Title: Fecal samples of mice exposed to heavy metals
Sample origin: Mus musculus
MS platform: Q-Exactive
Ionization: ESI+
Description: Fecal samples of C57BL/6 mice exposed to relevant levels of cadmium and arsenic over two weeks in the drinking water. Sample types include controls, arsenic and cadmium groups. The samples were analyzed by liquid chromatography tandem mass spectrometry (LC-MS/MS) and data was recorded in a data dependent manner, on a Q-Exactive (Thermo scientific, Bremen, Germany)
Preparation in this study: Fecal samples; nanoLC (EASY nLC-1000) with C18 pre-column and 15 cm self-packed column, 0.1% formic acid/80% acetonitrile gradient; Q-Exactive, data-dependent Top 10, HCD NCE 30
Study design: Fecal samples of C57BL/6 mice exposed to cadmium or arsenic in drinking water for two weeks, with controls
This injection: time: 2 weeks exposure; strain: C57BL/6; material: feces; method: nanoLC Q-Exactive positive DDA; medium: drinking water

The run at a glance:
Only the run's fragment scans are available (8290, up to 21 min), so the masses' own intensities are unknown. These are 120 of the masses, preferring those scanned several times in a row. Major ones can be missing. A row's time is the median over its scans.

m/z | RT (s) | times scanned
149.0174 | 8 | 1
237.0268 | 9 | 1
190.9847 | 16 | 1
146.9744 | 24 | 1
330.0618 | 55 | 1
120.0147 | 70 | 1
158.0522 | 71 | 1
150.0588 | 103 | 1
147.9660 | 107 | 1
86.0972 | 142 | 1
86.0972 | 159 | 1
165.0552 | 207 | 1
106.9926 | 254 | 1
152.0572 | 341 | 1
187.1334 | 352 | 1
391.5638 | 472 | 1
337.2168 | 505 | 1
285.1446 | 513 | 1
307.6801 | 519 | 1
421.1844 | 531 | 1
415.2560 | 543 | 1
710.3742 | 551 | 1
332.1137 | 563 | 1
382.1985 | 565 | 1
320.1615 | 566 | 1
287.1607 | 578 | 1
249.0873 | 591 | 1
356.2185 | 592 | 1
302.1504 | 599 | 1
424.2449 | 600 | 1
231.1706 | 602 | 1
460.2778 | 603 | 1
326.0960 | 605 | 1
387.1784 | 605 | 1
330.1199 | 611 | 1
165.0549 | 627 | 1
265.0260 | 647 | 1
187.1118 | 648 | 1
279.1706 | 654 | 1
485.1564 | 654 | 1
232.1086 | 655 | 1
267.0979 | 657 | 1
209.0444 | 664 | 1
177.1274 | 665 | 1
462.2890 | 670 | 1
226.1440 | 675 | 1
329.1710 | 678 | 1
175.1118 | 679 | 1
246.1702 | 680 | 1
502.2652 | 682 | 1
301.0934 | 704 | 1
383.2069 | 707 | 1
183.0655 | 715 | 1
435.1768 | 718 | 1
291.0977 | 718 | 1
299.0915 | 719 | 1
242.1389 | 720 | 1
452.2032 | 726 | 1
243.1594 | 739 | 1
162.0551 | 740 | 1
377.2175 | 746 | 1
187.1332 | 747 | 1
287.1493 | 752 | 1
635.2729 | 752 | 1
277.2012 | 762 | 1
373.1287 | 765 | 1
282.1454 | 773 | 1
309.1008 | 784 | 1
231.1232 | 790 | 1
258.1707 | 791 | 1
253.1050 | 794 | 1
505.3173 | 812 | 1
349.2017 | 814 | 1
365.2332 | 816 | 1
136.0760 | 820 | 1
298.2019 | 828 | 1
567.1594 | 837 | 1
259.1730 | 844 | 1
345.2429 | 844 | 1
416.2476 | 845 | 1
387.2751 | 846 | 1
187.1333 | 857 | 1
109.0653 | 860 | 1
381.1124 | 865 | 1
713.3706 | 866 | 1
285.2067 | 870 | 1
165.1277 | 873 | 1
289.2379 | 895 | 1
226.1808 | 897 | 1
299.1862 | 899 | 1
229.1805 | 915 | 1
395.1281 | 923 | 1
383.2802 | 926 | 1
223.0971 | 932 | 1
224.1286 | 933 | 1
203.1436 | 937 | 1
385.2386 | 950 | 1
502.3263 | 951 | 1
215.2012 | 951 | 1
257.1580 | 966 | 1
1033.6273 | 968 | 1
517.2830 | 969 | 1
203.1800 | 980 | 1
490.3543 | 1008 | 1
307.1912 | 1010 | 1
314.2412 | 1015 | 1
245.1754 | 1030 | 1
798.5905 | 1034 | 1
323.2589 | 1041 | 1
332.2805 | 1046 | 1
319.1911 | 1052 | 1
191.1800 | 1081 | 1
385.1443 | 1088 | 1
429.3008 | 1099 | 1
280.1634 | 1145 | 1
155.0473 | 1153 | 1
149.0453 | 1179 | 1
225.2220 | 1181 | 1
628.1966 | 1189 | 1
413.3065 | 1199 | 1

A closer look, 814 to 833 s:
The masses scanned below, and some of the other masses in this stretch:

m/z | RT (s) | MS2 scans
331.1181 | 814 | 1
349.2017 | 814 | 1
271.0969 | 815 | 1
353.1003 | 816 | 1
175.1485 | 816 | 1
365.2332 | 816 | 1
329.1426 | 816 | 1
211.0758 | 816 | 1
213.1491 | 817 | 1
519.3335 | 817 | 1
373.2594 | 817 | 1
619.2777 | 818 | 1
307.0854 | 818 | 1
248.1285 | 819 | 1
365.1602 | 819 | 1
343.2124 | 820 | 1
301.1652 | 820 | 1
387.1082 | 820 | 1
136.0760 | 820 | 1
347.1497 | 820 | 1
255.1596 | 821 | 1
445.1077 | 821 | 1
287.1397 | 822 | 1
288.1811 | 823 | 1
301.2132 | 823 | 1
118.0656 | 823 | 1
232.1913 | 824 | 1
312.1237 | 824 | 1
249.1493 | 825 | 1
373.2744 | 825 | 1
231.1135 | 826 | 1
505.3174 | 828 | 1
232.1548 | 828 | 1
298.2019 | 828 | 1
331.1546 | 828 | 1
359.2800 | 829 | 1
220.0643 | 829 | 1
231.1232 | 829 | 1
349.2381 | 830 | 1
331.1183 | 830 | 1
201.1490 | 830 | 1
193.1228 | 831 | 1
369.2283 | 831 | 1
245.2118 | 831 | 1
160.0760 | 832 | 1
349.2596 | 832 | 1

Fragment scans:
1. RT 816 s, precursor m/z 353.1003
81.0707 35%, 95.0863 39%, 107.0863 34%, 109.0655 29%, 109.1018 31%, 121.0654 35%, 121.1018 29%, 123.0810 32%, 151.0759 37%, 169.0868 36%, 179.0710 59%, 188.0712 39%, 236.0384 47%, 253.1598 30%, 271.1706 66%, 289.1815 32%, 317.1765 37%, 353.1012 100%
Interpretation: Ion C18H18NaO6+, likely [M+Na]+ of C18H18O6; structure open. Another ion of the same compound would help confirm this. Confidence 0.84.
Peak formulas, by exact mass: 81.0707 C6H9+; 95.0863 C7H11+; 107.0863 C8H11+; 109.0655 C7H9O+; 109.1018 C8H13+; 121.0654 C8H9O+; 121.1018 C9H13+; 123.0810 C8H11O+; 151.0759 C9H11O2+; 169.0868 C9H13O3+; 179.0710 C10H11O3+; 353.1012 C18H18NaO6+ (precursor)

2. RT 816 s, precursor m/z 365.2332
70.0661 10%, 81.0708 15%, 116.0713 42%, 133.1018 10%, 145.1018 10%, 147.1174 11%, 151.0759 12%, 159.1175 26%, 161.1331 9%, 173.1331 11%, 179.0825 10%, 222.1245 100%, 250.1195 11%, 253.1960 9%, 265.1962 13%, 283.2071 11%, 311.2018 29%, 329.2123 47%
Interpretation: Losses from the precursor: 2 H2O to 329.2123, 3 H2O to 311.2018. Low-mass fragments fit 173.1331 C13H17+, 161.1331 C12H17+, 159.1175 C12H15+, 147.1174 C11H15+, 145.1018 C11H13+, 133.1018 C10H13+, 116.0713 C5H10NO2+, 81.0708 C6H9+, 70.0661 C4H8N+.

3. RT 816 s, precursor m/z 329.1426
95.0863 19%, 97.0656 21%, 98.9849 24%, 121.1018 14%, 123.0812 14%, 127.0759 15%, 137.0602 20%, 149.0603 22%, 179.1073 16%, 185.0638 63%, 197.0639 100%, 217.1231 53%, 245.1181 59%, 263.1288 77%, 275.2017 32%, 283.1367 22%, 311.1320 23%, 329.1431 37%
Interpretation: Ion C16H25O5S+, likely [M+H]+ of C16H24O5S; structure open. Confidence 0.76.
Peak formulas, by exact mass: 95.0863 C7H11+; 97.0656 C6H9O+; 121.1018 C9H13+; 123.0812 C8H11O+; 127.0759 C7H11O2+; 137.0602 C8H9O2+; 149.0603 C9H9O2+; 179.1073 C11H15O2+; 185.0638 C9H13O2S+; 197.0639 C10H13O2S+; 217.1231 C14H17O2+; 245.1181 C15H17O3+; 263.1288 C15H19O4+; 283.1367 C15H23O3S+ loss of CH2O2; 311.1320 C16H23O4S+ loss of H2O; 329.1431 C16H25O5S+ (precursor)

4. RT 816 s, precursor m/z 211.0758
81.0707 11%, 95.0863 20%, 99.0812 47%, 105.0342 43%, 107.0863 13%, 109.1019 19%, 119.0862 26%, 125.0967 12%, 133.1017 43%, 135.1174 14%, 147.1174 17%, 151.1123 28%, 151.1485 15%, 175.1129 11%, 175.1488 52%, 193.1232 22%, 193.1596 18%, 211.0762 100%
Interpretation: Composition C14H11O2+; not identified further.

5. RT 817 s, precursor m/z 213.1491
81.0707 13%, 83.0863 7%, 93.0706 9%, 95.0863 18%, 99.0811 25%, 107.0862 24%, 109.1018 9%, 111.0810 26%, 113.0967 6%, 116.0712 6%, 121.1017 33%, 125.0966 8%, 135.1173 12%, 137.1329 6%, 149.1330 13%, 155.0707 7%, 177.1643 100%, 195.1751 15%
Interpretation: Composition C12H21O3+; not identified further. Confidence 1.00.
Peak formulas, by exact mass: 81.0707 C6H9+; 83.0863 C6H11+; 93.0706 C7H9+; 95.0863 C7H11+; 99.0811 C6H11O+; 107.0862 C8H11+; 109.1018 C8H13+; 111.0810 C7H11O+; 113.0967 C7H13O+; 121.1017 C9H13+ loss of C3H8O3; 125.0966 C8H13O+ loss of C4H8O2; 135.1173 C10H15+ loss of C2H6O3; 137.1329 C10H17+ loss of C2H4O3; 149.1330 C11H17+ loss of CH2O2 + H2O; 155.0707 C8H11O3+ loss of C4H10

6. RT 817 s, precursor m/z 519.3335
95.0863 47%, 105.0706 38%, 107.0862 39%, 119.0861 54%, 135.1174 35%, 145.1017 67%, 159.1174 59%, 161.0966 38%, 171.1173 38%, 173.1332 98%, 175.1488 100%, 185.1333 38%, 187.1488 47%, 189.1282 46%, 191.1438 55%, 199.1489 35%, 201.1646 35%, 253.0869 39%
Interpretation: Ion C30H47O7+, likely [M+H]+ of C30H46O7; structure open. Confidence 0.90.
Peak formulas, by exact mass: 95.0863 C7H11+; 105.0706 C8H9+; 107.0862 C8H11+; 119.0861 C9H11+; 135.1174 C10H15+; 145.1017 C11H13+; 159.1174 C12H15+; 161.0966 C11H13O+; 171.1173 C13H15+; 173.1332 C13H17+; 175.1488 C13H19+; 185.1333 C14H17+; 187.1488 C14H19+; 189.1282 C13H17O+; 191.1438 C13H19O+; 199.1489 C15H19+; 201.1646 C15H21+; 253.0869 C16H13O3+

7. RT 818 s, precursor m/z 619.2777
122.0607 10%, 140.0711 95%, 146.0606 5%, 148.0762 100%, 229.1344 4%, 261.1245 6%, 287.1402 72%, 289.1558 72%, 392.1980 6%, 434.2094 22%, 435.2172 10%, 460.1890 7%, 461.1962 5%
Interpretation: Ion C33H39N4O8+, likely [M+H]+ of C33H38N4O8; structure open. Confidence 0.90. Class: Tetrapyrroles and derivatives.
Possible structures for C33H38N4O8 [M+H]+ (probability): C=CC1=C(C)C(Cc2[nH]c(C3c4[nH]c(CC5NC(=O)C(C)=C5CCO)c(C)c4C(=O)C3C(=O)O)c(CCC(=O)O)c2C)NC1=O (in silico) 19%; something else 81%
Peak formulas, by exact mass: 122.0607 C7H8NO+; 140.0711 C7H10NO2+; 146.0606 C9H8NO+; 148.0762 C9H10NO+; 229.1344 C14H17N2O+; 261.1245 C14H17N2O3+; 287.1402 C16H19N2O3+; 289.1558 C16H21N2O3+; 392.1980 C23H26N3O3+; 434.2094 C25H28N3O4+; 460.1890 C26H26N3O5+

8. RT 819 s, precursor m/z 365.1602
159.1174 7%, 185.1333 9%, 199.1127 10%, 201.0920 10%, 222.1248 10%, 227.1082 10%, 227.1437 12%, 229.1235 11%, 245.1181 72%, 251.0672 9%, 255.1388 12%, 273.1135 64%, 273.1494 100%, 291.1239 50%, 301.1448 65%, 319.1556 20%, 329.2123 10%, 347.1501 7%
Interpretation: Ion C19H25O7+, likely [M+H]+ of C19H24O7; structure open. Confidence 0.87.
Peak formulas, by exact mass: 159.1174 C12H15+; 185.1333 C14H17+; 199.1127 C14H15O+; 201.0920 C13H13O2+; 227.1082 C15H15O2+; 227.1437 C16H19O+; 229.1235 C15H17O2+; 245.1181 C15H17O3+; 255.1388 C17H19O2+; 273.1135 C16H17O4+ loss of C3H8O3; 273.1494 C17H21O3+ loss of C2H4O4; 291.1239 C16H19O5+ loss of C3H6O2; 301.1448 C18H21O4+ loss of CH2O2 + H2O; 319.1556 C18H23O5+ loss of CH2O2; 347.1501 C19H23O6+ loss of H2O

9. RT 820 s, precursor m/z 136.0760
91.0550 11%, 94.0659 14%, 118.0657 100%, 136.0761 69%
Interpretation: Composition C8H10NO+; not identified further. Confidence 1.00.
Peak formulas, by exact mass: 91.0550 C7H7+ loss of CH3NO; 94.0659 C6H8N+ loss of C2H2O; 118.0657 C8H8N+ loss of H2O; 136.0761 C8H10NO+ (precursor)

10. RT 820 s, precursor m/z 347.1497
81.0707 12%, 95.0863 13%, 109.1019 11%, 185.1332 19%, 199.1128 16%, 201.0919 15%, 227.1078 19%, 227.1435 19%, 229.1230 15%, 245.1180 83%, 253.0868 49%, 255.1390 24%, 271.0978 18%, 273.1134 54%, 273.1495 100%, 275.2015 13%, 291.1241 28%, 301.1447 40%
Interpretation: Elutes with scan 8, and together they fit one molecule, C19H24O7, as [M+H]+ there and [M+H-H2O]+ here. The ion is then C19H23O6+.
Peak formulas, by exact mass: 81.0707 C6H9+; 95.0863 C7H11+; 109.1019 C8H13+; 185.1332 C14H17+; 199.1128 C14H15O+; 201.0919 C13H13O2+; 227.1078 C15H15O2+; 227.1435 C16H19O+; 229.1230 C15H17O2+; 245.1180 C15H17O3+; 253.0868 C16H13O3+; 255.1390 C17H19O2+ loss of C2H4O4; 271.0978 C16H15O4+ loss of C3H8O2; 273.1134 C16H17O4+ loss of C3H6O2; 273.1495 C17H21O3+ loss of C2H2O3; 291.1241 C16H19O5+ loss of C3H4O; 301.1447 C18H21O4+ loss of CH2O2

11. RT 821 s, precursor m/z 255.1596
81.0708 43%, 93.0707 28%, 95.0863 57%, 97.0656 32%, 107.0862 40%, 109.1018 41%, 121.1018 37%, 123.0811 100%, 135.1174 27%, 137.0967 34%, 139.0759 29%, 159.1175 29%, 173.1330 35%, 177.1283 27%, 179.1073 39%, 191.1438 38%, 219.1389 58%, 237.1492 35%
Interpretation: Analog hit: Dihydroartemisinin | CC1CCC2C(C)C(O)OC3OC4(C)CCC1C32OO4 | [M+H-H2O]+ | delta -12.0000 | -C. That gives C14H23O4+. The scaffold is a hypothesis.
Peak formulas, by exact mass: 81.0708 C6H9+; 93.0707 C7H9+; 95.0863 C7H11+; 97.0656 C6H9O+; 107.0862 C8H11+; 109.1018 C8H13+; 121.1018 C9H13+; 123.0811 C8H11O+; 135.1174 C10H15+; 137.0967 C9H13O+; 139.0759 C8H11O2+; 159.1175 C12H15+; 173.1330 C13H17+; 177.1283 C12H17O+ loss of C2H6O3; 179.1073 C11H15O2+ loss of C3H8O2; 191.1438 C13H19O+ loss of CH2O2 + H2O; 219.1389 C14H19O2+ loss of 2 H2O; 237.1492 C14H21O3+ loss of H2O

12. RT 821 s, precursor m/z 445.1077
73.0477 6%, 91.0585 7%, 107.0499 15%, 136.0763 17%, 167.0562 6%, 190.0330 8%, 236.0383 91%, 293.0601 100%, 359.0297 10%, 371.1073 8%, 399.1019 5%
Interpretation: Formula candidates: C21H21N2O7S+, score 0.55; C15H22N2NaO12+, score 0.15. Top candidate: [M+H]+ of C21H20N2O7S. Assuming C21H21N2O7S+: assigned ions: 399.1019 C20H19N2O5S+, 371.1073 C19H19N2O4S+, 293.0601 C13H13N2O4S+, 190.0330 C10H8NOS+, 167.0562 C5H11O6+, 136.0763 C8H10NO+, 107.0499 C7H7O+, 91.0585 C4H11S+.

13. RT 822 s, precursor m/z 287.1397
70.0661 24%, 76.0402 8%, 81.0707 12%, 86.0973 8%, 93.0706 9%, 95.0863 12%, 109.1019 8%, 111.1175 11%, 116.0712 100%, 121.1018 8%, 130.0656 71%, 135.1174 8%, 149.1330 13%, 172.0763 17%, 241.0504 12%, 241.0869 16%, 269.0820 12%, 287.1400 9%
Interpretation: Composition C16H19N2O3+; not identified further. Confidence 1.00.
Peak formulas, by exact mass: 70.0661 C4H8N+; 76.0402 C2H6NO2+; 81.0707 C6H9+; 86.0973 C5H12N+; 93.0706 C7H9+; 95.0863 C7H11+; 109.1019 C8H13+; 111.1175 C8H15+; 116.0712 C5H10NO2+; 121.1018 C9H13+; 130.0656 C9H8N+; 135.1174 C10H15+; 172.0763 C11H10NO+; 241.0869 C15H13O3+ loss of CH6N2; 287.1400 C16H19N2O3+ (precursor)

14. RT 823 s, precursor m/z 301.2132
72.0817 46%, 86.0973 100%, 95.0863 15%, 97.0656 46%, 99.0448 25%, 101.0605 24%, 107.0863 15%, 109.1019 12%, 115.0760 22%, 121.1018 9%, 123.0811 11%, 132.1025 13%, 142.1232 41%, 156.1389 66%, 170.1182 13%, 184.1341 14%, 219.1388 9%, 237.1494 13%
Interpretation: Ion C15H29N2O4+, likely [M+H]+ of C15H28N2O4; structure open. Confidence 0.99.
Peak formulas, by exact mass: 72.0817 C4H10N+; 86.0973 C5H12N+; 95.0863 C7H11+; 97.0656 C6H9O+; 99.0448 C5H7O2+; 101.0605 C5H9O2+; 107.0863 C8H11+; 109.1019 C8H13+; 115.0760 C6H11O2+; 121.1018 C9H13+; 123.0811 C8H11O+; 132.1025 C6H14NO2+; 142.1232 C8H16NO+; 156.1389 C9H18NO+; 170.1182 C9H16NO2+; 184.1341 C10H18NO2+; 219.1388 C14H19O2+; 237.1494 C14H21O3+

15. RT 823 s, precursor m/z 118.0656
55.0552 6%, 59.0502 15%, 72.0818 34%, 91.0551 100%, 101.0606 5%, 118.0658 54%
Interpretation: Composition C8H8N+; not identified further. Confidence 0.97.
Peak formulas, by exact mass: 91.0551 C7H7+ loss of HCN; 118.0658 C8H8N+ (precursor)

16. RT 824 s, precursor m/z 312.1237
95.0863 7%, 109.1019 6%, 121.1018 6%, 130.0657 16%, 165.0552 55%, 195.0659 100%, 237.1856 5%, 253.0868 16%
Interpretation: Ion C18H18NO4+, likely [M+H]+ of C18H17NO4; structure open. Confidence 0.89.
Peak formulas, by exact mass: 95.0863 C7H11+; 109.1019 C8H13+; 121.1018 C9H13+; 130.0657 C9H8N+; 165.0552 C9H9O3+; 195.0659 C10H11O4+; 253.0868 C16H13O3+ loss of C2H5NO

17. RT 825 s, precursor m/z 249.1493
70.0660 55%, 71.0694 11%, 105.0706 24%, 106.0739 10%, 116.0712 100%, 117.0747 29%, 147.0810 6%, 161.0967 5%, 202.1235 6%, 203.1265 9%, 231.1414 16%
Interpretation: Low-mass fragments fit 105.0706 C8H9+, 70.0660 C4H8N+. Often a marker: 70.0660 (proline immonium); isomers are possible.

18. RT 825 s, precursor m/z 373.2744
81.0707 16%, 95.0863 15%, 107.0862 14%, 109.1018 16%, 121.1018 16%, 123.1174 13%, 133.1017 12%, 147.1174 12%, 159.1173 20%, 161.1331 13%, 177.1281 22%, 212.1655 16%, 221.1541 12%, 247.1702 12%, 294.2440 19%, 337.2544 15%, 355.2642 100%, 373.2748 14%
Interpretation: Composition C24H37O3+; not identified further. Confidence 1.00.
Peak formulas, by exact mass: 81.0707 C6H9+; 95.0863 C7H11+; 107.0862 C8H11+; 109.1018 C8H13+; 121.1018 C9H13+; 123.1174 C9H15+; 133.1017 C10H13+; 147.1174 C11H15+; 159.1173 C12H15+; 161.1331 C12H17+; 177.1281 C12H17O+; 221.1541 C14H21O2+; 247.1702 C16H23O2+; 337.2544 C24H33O+ loss of 2 H2O; 355.2642 C24H35O2+ loss of H2O; 373.2748 C24H37O3+ (precursor)

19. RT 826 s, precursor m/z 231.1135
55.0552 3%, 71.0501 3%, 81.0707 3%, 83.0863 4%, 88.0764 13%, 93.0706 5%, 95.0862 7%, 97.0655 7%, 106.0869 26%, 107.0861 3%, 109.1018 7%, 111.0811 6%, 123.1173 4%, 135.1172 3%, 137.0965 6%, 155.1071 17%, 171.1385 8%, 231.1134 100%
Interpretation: Ion formula probably C13H15N2O2+.

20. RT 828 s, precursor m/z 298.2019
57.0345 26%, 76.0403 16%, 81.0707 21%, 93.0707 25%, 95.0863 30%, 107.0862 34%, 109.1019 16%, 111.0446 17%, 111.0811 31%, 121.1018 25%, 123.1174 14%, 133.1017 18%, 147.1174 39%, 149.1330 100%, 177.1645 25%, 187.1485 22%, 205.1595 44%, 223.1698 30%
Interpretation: Composition C16H28NO4+; not identified further. Confidence 1.00.
Peak formulas, by exact mass: 57.0345 C3H5O+; 76.0403 C2H6NO2+; 81.0707 C6H9+; 93.0707 C7H9+; 95.0863 C7H11+; 107.0862 C8H11+; 109.1019 C8H13+; 111.0446 C6H7O2+; 111.0811 C7H11O+; 121.1018 C9H13+; 123.1174 C9H15+; 133.1017 C10H13+; 147.1174 C11H15+; 149.1330 C11H17+; 177.1645 C13H21+; 187.1485 C14H19+; 205.1595 C14H21O+ loss of C2H7NO3; 223.1698 C14H23O2+ loss of C2H5NO2

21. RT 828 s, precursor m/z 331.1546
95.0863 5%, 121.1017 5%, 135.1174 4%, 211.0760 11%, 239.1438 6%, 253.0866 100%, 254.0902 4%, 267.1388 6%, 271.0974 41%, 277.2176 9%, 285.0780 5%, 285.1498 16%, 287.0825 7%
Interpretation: Composition C19H23O5+; not identified further. Confidence 1.00.
Peak formulas, by exact mass: 95.0863 C7H11+; 121.1017 C9H13+; 135.1174 C10H15+; 211.0760 C14H11O2+; 239.1438 C17H19O+ loss of C2H4O4; 253.0866 C16H13O3+; 267.1388 C18H19O2+ loss of CH2O2 + H2O; 271.0974 C16H15O4+ loss of C3H8O; 285.1498 C18H21O3+ loss of CH2O2

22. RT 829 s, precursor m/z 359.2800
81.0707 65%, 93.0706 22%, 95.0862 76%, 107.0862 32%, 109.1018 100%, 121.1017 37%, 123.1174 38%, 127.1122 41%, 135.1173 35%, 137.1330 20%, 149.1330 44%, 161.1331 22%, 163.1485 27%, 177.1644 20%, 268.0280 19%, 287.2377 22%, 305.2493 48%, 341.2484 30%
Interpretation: Ion C20H39O5+, likely [M+H]+ of C20H38O5; structure open. Confidence 0.93.
Peak formulas, by exact mass: 81.0707 C6H9+; 93.0706 C7H9+; 95.0862 C7H11+; 107.0862 C8H11+; 109.1018 C8H13+; 121.1017 C9H13+; 123.1174 C9H15+; 127.1122 C8H15O+; 135.1173 C10H15+; 137.1330 C10H17+; 149.1330 C11H17+; 161.1331 C12H17+; 163.1485 C12H19+; 177.1644 C13H21+; 287.2377 C20H31O+; 305.2493 C20H33O2+ loss of 3 H2O

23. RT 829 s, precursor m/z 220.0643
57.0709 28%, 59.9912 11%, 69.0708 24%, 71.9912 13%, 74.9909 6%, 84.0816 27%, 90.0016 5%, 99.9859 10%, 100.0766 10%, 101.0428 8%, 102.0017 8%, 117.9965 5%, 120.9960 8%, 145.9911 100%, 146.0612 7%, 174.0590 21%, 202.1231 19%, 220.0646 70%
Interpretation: Ion C8H14NO4S+, likely [M+H]+ of C8H13NO4S; structure open. Confidence 0.90.
Peak formulas, by exact mass: 57.0709 C4H9+; 59.9912 CH2NS+; 69.0708 C5H9+; 71.9912 C2H2NS+; 74.9909 C2H3OS+; 84.0816 C5H10N+; 90.0016 C2H4NOS+; 99.9859 C3H2NOS+; 100.0766 C5H10NO+; 101.0428 C5H9S+; 102.0017 C3H4NOS+; 117.9965 C3H4NO2S+; 120.9960 C3H5O3S+ loss of C5H9NO; 145.9911 C4H4NO3S+ loss of C4H10O; 174.0590 C7H12NO2S+ loss of CH2O2; 220.0646 C8H14NO4S+ (precursor)

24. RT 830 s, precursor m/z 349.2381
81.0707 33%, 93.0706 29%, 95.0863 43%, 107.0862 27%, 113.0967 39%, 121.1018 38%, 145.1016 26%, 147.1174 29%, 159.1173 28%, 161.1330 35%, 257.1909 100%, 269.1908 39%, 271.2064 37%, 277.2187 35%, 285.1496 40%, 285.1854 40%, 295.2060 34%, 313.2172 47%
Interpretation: Ion C21H33O4+, likely [M+H]+ of C21H32O4; structure open. Confidence 0.74.
Possible structures for C21H32O4 [M+H]+ (probability): Alfadolone, CC12CC(=O)C3C(CCC4CC(O)CCC43C)C1CCC2C(=O)CO 26%; CC(=O)C1(O)CCC2C3CCC4CC(O)CCC4(C)C3C(=O)CC21C 15%; CC(=O)OC1(O)CCC2(C)C(CCC3C4CCC(=O)C4(C)CCC32)C1 4%; something else 55%
Peak formulas, by exact mass: 81.0707 C6H9+; 93.0706 C7H9+; 95.0863 C7H11+; 107.0862 C8H11+; 113.0967 C7H13O+; 121.1018 C9H13+; 145.1016 C11H13+; 147.1174 C11H15+; 159.1173 C12H15+; 161.1330 C12H17+; 257.1909 C18H25O+ loss of C3H8O3; 269.1908 C19H25O+; 271.2064 C19H27O+ loss of C2H6O3; 277.2187 C18H29O2+ loss of C3H4O2; 285.1854 C19H25O2+; 295.2060 C21H27O+ loss of 3 H2O; 313.2172 C21H29O2+ loss of 2 H2O

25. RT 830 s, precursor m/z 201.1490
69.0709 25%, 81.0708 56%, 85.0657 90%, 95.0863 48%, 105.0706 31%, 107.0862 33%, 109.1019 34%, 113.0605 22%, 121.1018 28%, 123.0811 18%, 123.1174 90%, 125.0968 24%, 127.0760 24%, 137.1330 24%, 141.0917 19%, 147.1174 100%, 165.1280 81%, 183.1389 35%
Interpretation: Composition C11H21O3+; not identified further. Confidence 1.00.
Peak formulas, by exact mass: 69.0709 C5H9+; 81.0708 C6H9+; 85.0657 C5H9O+; 95.0863 C7H11+; 105.0706 C8H9+; 107.0862 C8H11+; 109.1019 C8H13+ loss of C3H8O3; 113.0605 C6H9O2+ loss of C5H12O; 121.1018 C9H13+; 123.0811 C8H11O+; 123.1174 C9H15+ loss of C2H6O3; 125.0968 C8H13O+ loss of C3H8O2; 127.0760 C7H11O2+ loss of C4H10O; 137.1330 C10H17+ loss of CH2O2 + H2O; 141.0917 C8H13O2+ loss of C3H8O; 147.1174 C11H15+ loss of 3 H2O; 165.1280 C11H17O+ loss of 2 H2O; 183.1389 C11H19O2+ loss of H2O

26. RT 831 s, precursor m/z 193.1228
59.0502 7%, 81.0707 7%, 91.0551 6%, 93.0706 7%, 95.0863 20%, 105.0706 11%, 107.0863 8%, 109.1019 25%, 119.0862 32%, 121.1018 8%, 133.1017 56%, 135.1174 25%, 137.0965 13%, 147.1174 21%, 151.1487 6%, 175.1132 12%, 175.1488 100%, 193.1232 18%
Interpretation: Composition C12H17O2+; not identified further. Confidence 1.00.
Peak formulas, by exact mass: 59.0502 C3H7O+; 81.0707 C6H9+; 91.0551 C7H7+; 93.0706 C7H9+; 95.0863 C7H11+ loss of C5H6O2; 105.0706 C8H9+ loss of C4H8O2; 107.0863 C8H11+ loss of C4H6O2; 109.1019 C8H13+ loss of C4H4O2; 119.0862 C9H11+ loss of C3H6O2; 121.1018 C9H13+ loss of C3H4O2; 133.1017 C10H13+ loss of C2H4O2; 135.1174 C10H15+ loss of C2H2O2; 137.0965 C9H13O+ loss of C3H4O; 147.1174 C11H15+ loss of CH2O2; 175.1132 C12H15O+ loss of H2O; 193.1232 C12H17O2+ (precursor)

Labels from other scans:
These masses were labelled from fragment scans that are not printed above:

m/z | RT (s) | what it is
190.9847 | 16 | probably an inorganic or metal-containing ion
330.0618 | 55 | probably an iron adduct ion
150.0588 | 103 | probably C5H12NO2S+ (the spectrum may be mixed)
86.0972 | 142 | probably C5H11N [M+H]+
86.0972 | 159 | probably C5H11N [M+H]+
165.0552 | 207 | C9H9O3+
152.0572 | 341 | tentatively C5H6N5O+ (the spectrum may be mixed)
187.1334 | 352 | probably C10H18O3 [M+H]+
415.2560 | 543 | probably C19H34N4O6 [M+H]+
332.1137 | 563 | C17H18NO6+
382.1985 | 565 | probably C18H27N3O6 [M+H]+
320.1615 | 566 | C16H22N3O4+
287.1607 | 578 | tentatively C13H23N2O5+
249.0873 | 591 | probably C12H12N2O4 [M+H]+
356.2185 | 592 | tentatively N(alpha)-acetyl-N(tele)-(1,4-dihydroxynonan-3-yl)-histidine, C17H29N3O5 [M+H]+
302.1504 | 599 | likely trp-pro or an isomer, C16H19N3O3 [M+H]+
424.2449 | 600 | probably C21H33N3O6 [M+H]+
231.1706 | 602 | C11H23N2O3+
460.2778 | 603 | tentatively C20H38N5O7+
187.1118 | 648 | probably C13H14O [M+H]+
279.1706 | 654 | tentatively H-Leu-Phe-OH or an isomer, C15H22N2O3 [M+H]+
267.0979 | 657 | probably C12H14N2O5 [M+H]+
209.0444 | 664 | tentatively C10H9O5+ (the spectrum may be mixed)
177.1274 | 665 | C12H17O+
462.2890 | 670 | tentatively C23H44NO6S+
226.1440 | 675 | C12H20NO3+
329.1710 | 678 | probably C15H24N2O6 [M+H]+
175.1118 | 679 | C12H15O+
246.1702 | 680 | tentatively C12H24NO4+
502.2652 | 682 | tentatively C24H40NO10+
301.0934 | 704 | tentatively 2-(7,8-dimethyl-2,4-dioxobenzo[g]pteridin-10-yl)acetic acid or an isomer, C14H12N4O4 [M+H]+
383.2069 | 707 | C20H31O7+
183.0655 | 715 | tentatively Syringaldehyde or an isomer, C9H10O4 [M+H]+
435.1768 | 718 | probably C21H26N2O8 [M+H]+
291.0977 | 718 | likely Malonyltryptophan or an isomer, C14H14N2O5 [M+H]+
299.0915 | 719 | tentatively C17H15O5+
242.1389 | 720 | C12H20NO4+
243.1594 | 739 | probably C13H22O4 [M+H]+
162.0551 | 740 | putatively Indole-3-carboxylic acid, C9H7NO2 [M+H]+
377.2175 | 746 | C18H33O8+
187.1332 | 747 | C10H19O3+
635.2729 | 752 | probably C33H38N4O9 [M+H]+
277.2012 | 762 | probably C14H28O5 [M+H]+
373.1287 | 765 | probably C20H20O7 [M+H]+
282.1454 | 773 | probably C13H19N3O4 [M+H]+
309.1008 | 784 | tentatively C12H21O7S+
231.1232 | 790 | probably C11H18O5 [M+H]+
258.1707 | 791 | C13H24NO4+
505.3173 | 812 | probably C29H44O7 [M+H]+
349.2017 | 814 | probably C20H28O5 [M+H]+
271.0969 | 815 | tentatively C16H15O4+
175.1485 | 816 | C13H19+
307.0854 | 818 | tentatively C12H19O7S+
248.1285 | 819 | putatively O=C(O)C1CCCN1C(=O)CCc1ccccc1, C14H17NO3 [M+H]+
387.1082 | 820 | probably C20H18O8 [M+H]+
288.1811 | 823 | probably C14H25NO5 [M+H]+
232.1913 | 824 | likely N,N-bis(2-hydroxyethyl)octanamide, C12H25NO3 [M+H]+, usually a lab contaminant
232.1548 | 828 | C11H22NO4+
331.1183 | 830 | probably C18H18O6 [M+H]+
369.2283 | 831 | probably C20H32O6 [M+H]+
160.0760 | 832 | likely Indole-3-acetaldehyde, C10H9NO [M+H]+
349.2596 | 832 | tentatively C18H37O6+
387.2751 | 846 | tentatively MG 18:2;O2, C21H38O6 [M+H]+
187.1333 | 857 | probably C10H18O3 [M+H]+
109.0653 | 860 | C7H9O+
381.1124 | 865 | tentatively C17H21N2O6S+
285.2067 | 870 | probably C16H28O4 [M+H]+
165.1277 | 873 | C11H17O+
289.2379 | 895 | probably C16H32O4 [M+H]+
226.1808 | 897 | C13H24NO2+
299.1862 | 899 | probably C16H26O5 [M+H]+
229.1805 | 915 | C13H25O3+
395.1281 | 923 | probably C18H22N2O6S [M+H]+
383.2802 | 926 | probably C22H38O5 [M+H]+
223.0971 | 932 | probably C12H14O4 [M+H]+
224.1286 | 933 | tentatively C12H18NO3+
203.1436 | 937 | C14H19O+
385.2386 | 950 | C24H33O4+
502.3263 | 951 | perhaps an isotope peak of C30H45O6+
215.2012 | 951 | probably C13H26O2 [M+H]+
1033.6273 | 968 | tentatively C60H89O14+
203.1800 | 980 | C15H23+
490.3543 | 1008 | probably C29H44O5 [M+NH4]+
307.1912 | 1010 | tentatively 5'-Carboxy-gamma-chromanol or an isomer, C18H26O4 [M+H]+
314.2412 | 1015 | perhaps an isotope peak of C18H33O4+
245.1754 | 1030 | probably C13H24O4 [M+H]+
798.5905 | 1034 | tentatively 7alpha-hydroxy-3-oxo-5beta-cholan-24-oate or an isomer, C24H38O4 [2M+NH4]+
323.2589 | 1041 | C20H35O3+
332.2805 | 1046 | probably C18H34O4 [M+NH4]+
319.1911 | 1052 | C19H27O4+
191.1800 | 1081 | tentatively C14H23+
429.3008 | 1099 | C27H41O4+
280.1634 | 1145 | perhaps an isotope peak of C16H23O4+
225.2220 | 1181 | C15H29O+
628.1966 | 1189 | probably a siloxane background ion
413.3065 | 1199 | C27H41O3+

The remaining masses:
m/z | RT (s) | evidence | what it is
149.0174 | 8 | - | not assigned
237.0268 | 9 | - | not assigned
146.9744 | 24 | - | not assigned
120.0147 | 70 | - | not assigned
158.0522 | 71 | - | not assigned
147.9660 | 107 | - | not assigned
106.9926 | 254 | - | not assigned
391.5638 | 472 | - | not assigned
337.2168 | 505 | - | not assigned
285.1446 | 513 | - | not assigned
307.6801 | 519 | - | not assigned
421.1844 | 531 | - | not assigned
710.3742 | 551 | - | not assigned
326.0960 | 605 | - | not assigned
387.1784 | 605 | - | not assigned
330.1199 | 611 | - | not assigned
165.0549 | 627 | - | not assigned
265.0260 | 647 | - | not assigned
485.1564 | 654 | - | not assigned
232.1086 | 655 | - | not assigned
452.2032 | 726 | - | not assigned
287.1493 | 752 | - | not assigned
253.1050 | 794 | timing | probably [M+Na]+ of the molecule that gives 231.1232 (C11H18O5)
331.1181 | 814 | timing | probably [M+H]+ of the molecule that gives 353.1003 (C18H18O6)
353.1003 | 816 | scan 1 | probably C18H18O6 [M+Na]+
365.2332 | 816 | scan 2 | not assigned
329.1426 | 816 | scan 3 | probably C16H24O5S [M+H]+
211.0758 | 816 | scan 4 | probably C14H11O2+
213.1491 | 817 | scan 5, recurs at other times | C12H21O3+ (perhaps background, or a peak's tail)
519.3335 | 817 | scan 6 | probably C30H46O7 [M+H]+
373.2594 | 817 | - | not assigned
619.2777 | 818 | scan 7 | probably C33H38N4O8 [M+H]+
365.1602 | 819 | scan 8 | probably C19H24O7 [M+H]+
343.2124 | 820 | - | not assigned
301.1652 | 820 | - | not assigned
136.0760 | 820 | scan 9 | C8H10NO+
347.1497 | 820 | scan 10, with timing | probably [M+H-H2O]+ of the molecule that gives 365.1602 (C19H24O7)
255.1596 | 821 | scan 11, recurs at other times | C14H23O4+ (perhaps background, or a peak's tail)
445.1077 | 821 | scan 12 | not assigned
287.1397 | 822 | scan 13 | C16H19N2O3+
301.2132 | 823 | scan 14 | probably C15H28N2O4 [M+H]+
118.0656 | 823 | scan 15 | C8H8N+
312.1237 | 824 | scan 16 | probably C18H17NO4 [M+H]+
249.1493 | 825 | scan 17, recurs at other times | not assigned (perhaps background, or a peak's tail)
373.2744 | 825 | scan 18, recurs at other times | C24H37O3+ (perhaps background, or a peak's tail)
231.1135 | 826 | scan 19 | tentatively C13H15N2O2+
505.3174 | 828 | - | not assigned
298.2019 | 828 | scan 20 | C16H28NO4+
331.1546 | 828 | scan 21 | C19H23O5+
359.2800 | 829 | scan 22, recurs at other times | probably C20H38O5 [M+H]+ (perhaps background, or a peak's tail)
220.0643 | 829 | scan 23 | probably C8H13NO4S [M+H]+
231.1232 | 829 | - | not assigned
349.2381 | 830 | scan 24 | probably C21H32O4 [M+H]+
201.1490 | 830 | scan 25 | C11H21O3+
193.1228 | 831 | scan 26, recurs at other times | C12H17O2+ (perhaps background, or a peak's tail)
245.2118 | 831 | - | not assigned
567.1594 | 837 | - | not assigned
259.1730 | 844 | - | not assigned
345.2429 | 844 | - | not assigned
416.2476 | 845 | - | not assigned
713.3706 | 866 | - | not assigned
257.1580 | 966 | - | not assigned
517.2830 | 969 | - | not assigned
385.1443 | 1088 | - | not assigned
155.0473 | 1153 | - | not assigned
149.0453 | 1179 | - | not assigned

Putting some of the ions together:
- At 790 s, 2 masses probably come from one molecule, C11H18O5: 231.1232 [M+H]+ and 253.1050 [M+Na]+.
- At 816 s, 2 masses probably come from one molecule, C18H18O6: 353.1003 [M+Na]+ and 331.1181 [M+H]+.
- At 819 s, 2 masses probably come from one molecule, C19H24O7: 365.1602 [M+H]+ and 347.1497 [M+H-H2O]+.